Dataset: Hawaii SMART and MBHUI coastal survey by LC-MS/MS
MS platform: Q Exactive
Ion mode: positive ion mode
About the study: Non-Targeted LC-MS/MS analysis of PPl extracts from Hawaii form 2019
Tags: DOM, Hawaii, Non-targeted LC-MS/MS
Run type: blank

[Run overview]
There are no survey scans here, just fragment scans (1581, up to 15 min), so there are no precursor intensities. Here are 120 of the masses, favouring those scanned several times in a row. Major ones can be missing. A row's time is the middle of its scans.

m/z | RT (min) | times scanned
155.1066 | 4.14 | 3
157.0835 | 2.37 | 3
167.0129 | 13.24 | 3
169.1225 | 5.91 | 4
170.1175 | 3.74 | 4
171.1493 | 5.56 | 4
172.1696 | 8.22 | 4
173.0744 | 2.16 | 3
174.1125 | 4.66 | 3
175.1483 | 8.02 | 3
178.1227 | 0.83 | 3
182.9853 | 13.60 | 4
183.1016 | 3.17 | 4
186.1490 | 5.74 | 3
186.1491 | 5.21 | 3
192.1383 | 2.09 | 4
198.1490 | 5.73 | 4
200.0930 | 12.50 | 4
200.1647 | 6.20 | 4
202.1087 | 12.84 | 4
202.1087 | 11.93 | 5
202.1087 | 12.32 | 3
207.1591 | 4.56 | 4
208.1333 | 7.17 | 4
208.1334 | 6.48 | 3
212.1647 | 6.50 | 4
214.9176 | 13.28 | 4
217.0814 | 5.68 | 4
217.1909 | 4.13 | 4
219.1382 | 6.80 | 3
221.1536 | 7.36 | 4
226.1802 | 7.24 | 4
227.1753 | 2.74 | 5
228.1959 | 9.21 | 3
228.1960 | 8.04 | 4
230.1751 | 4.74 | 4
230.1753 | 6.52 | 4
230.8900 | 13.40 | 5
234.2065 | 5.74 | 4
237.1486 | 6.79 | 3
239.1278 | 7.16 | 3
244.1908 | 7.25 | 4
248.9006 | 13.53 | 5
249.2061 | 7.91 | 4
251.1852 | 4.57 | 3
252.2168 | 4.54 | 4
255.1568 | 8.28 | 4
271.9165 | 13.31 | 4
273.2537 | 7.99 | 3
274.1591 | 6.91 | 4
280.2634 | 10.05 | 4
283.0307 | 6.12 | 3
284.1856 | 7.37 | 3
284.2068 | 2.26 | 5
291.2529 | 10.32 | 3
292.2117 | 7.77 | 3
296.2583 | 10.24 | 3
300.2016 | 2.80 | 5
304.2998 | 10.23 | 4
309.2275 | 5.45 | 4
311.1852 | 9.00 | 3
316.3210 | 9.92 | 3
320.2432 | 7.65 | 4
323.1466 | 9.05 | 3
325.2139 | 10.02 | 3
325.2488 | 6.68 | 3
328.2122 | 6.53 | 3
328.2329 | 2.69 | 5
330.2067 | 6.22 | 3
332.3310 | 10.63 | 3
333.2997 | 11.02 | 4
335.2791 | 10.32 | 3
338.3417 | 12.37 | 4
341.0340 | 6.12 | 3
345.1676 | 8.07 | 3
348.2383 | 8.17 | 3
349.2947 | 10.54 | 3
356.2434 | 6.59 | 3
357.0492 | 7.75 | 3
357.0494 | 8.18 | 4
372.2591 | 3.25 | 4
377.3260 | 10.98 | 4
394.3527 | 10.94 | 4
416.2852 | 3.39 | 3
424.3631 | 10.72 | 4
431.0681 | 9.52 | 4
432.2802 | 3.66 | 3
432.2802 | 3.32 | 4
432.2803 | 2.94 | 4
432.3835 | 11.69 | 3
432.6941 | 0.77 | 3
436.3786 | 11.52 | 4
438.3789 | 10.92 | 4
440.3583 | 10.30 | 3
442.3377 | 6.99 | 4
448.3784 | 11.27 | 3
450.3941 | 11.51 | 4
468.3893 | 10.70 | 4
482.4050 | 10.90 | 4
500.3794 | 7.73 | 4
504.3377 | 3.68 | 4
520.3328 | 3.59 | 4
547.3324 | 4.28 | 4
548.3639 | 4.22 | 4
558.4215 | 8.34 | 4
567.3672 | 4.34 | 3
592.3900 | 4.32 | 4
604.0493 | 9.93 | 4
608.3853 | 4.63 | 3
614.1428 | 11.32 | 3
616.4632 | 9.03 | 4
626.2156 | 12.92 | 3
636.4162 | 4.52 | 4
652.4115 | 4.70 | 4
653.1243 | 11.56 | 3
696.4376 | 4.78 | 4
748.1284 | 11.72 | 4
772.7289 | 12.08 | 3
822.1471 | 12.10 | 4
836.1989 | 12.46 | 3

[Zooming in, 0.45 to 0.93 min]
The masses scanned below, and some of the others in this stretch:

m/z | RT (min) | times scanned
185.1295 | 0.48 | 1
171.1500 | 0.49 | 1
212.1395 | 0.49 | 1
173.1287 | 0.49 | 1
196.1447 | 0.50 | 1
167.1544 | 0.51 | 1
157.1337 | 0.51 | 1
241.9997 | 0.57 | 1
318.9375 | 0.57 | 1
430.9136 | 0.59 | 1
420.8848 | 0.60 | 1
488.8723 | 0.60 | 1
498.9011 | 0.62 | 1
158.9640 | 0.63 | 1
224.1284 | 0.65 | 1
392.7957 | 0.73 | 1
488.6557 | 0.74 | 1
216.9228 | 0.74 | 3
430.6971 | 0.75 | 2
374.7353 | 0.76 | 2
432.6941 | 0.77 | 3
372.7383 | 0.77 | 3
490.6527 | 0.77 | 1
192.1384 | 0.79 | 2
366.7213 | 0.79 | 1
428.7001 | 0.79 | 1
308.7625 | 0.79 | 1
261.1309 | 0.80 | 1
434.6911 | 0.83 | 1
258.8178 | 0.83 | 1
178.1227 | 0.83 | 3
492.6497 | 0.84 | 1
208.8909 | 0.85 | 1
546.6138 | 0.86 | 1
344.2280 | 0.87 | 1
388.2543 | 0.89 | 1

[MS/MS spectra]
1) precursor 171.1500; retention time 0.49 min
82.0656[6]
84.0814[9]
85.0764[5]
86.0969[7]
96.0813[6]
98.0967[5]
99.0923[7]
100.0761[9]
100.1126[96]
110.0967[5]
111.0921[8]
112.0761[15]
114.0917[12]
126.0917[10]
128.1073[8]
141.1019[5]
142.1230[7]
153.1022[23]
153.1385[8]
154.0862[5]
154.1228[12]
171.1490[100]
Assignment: C9H19N2O+; most likely C9H18N2O as [M+H]+. No structure assigned.

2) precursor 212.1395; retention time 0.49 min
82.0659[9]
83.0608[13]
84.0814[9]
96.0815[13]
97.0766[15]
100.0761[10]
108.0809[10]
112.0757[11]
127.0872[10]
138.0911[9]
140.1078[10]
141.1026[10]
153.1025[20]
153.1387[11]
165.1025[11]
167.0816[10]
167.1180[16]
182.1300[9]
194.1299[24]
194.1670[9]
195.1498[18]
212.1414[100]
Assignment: Precursor loses H2O to 194.1299, CH2O to 182.1300, CH3NO to 167.1180, C2H7N to 167.0816. Tentative composition C10H18N3O2+.

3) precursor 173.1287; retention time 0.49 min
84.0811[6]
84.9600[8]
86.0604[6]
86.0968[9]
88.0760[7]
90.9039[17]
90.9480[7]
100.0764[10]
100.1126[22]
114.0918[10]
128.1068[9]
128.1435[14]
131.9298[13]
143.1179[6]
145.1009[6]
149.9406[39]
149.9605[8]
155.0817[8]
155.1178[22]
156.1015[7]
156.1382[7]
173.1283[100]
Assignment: Precursor loses H2O to 155.1178, CH2O to 143.1179, CH3NO to 128.1068. Tentative composition C8H17N2O2+. This spectrum alone may not be enough to confirm it.
Candidates for C8H16N2O2 [M+H]+, with the chance of each: 1-[4-(2-hydroxyethyl)piperazin-1-yl]ethanone, CC(=O)N1CCN(CCO)CC1, p=12%; not listed, p=88%

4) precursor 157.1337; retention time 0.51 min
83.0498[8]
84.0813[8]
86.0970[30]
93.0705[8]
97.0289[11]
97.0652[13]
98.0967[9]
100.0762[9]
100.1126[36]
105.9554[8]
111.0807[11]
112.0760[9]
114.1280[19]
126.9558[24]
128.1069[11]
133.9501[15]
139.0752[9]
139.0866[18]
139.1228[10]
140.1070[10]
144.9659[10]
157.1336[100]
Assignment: Precursor loses NH3 to 140.1070, H2O to 139.1228, HNCO to 114.1280, C2H7N to 112.0760. Tentative composition C8H17N2O+.

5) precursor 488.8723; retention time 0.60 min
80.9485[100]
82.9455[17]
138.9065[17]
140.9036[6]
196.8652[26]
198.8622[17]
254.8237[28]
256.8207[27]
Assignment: Reads as inorganic or metal-containing ion.

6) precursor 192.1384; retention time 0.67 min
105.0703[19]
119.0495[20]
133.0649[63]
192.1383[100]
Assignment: The ion is C12H18NO+.

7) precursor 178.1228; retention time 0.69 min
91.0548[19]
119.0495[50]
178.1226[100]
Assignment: The ion is C11H16NO+.

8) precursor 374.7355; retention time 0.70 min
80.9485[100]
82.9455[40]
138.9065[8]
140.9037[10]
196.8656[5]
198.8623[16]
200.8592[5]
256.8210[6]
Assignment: Reads as inorganic or metal-containing ion.

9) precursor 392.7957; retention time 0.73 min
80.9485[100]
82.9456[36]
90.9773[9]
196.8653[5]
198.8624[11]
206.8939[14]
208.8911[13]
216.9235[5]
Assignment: Reads as inorganic or metal-containing ion.

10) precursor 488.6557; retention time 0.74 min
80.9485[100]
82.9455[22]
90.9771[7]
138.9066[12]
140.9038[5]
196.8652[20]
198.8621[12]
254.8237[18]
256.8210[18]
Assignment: Reads as inorganic or metal-containing ion.

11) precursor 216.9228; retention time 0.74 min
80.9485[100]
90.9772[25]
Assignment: Probably not a sample metabolite as such: salt cluster ion, C2O2ClF3Na3+.

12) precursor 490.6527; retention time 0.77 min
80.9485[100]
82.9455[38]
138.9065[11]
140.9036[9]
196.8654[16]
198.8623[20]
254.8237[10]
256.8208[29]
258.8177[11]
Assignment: Reads as inorganic or metal-containing ion.

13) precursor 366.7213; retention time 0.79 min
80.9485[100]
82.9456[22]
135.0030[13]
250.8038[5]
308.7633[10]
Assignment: Reads as inorganic or metal-containing ion.

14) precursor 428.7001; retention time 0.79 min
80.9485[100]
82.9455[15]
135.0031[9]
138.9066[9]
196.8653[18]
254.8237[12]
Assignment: Reads as inorganic or metal-containing ion.

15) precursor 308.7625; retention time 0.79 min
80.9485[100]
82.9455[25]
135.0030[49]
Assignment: Reads as inorganic or metal-containing ion.

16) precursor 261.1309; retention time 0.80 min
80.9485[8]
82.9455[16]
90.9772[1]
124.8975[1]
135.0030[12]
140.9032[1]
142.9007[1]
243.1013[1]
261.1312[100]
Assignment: The ion is C10H22NaO6+. Another ion of the same compound would help confirm this.

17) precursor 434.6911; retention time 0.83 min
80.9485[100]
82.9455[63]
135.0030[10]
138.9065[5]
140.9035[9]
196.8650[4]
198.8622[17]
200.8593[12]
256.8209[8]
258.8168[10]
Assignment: Reads as inorganic or metal-containing ion.

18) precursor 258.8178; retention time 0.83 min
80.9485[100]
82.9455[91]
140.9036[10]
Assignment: Reads as inorganic or metal-containing ion.

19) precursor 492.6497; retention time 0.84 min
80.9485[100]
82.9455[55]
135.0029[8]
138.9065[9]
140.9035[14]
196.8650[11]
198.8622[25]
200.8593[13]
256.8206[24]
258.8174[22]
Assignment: Reads as inorganic or metal-containing ion.

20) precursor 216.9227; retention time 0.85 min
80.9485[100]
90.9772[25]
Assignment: Probably not a sample metabolite as such: salt cluster ion, C2O2ClF3Na3+.

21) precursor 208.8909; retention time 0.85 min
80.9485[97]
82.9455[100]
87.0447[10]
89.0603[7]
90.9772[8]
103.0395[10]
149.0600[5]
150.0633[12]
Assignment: Reads as inorganic or metal-containing ion.

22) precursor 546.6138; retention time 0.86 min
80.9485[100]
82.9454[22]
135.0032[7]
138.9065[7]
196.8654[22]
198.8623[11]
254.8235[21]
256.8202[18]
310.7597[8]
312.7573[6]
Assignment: Reads as inorganic or metal-containing ion.

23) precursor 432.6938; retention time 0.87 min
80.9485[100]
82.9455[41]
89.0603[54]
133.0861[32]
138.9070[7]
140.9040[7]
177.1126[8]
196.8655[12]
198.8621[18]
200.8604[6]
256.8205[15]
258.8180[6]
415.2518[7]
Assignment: Reads as inorganic or metal-containing ion.

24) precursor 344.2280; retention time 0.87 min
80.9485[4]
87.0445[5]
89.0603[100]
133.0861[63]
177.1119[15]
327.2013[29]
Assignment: heptaethylene glycol, OCCOCCOCCOCCOCCOCCOCCO; C14H30O8, [M+NH4]+. No standard was run. Class: Organooxygen compounds.
Candidates for C14H30O8 [M+NH4]+, with the chance of each: heptaethylene glycol, OCCOCCOCCOCCOCCOCCOCCO, p=96%; not listed, p=4%

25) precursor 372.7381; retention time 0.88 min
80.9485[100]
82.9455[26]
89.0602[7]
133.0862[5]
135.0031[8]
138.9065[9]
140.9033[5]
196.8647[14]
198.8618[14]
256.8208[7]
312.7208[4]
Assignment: Reads as inorganic or metal-containing ion.

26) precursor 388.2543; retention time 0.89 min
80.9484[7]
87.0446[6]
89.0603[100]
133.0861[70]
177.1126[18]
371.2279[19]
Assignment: [M+NH4]+ of C16H34O9, probably Octaethylene glycol, OCCOCCOCCOCCOCCOCCOCCOCCO. Class: Organooxygen compounds.
Candidates for C16H34O9 [M+NH4]+, with the chance of each: Octaethylene glycol, OCCOCCOCCOCCOCCOCCOCCOCCO, p=89%; not listed, p=11%

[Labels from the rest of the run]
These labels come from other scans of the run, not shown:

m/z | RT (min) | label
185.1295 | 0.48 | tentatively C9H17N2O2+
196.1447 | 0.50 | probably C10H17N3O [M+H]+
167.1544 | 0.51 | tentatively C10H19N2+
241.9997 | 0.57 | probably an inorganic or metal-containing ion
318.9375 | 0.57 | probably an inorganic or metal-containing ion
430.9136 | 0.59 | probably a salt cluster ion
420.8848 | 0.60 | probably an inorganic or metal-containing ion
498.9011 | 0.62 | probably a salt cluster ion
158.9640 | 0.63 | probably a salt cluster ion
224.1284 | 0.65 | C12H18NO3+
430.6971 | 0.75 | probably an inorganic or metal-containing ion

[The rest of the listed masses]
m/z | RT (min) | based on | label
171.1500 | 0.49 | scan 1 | probably C9H18N2O [M+H]+
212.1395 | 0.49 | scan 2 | tentatively C10H18N3O2+
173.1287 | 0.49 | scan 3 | tentatively C8H17N2O2+
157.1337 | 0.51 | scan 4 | tentatively C8H17N2O+
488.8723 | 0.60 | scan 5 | probably an inorganic or metal-containing ion
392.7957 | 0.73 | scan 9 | probably an inorganic or metal-containing ion
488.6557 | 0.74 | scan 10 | probably an inorganic or metal-containing ion
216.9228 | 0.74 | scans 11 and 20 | probably a salt cluster ion
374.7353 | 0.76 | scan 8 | probably an inorganic or metal-containing ion
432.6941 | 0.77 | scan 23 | probably an inorganic or metal-containing ion
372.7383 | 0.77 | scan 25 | probably an inorganic or metal-containing ion
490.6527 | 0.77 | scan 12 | probably an inorganic or metal-containing ion
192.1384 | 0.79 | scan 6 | C12H18NO+
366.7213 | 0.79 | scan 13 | probably an inorganic or metal-containing ion
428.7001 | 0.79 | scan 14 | probably an inorganic or metal-containing ion
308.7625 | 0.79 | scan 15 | probably an inorganic or metal-containing ion
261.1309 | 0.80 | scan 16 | probably C10H22NaO6+
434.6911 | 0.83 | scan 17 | probably an inorganic or metal-containing ion
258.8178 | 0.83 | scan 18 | probably an inorganic or metal-containing ion
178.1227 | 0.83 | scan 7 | C11H16NO+
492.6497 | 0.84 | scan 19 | probably an inorganic or metal-containing ion
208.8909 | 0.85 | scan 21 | probably an inorganic or metal-containing ion
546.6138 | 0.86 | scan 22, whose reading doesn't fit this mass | unassigned
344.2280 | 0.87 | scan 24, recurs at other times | heptaethylene glycol, C14H30O8 [M+NH4]+, usually a lab contaminant (perhaps background, or a peak's tail)
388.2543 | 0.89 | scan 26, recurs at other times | likely Octaethylene glycol, C16H34O9 [M+NH4]+, usually a lab contaminant (perhaps background, or a peak's tail)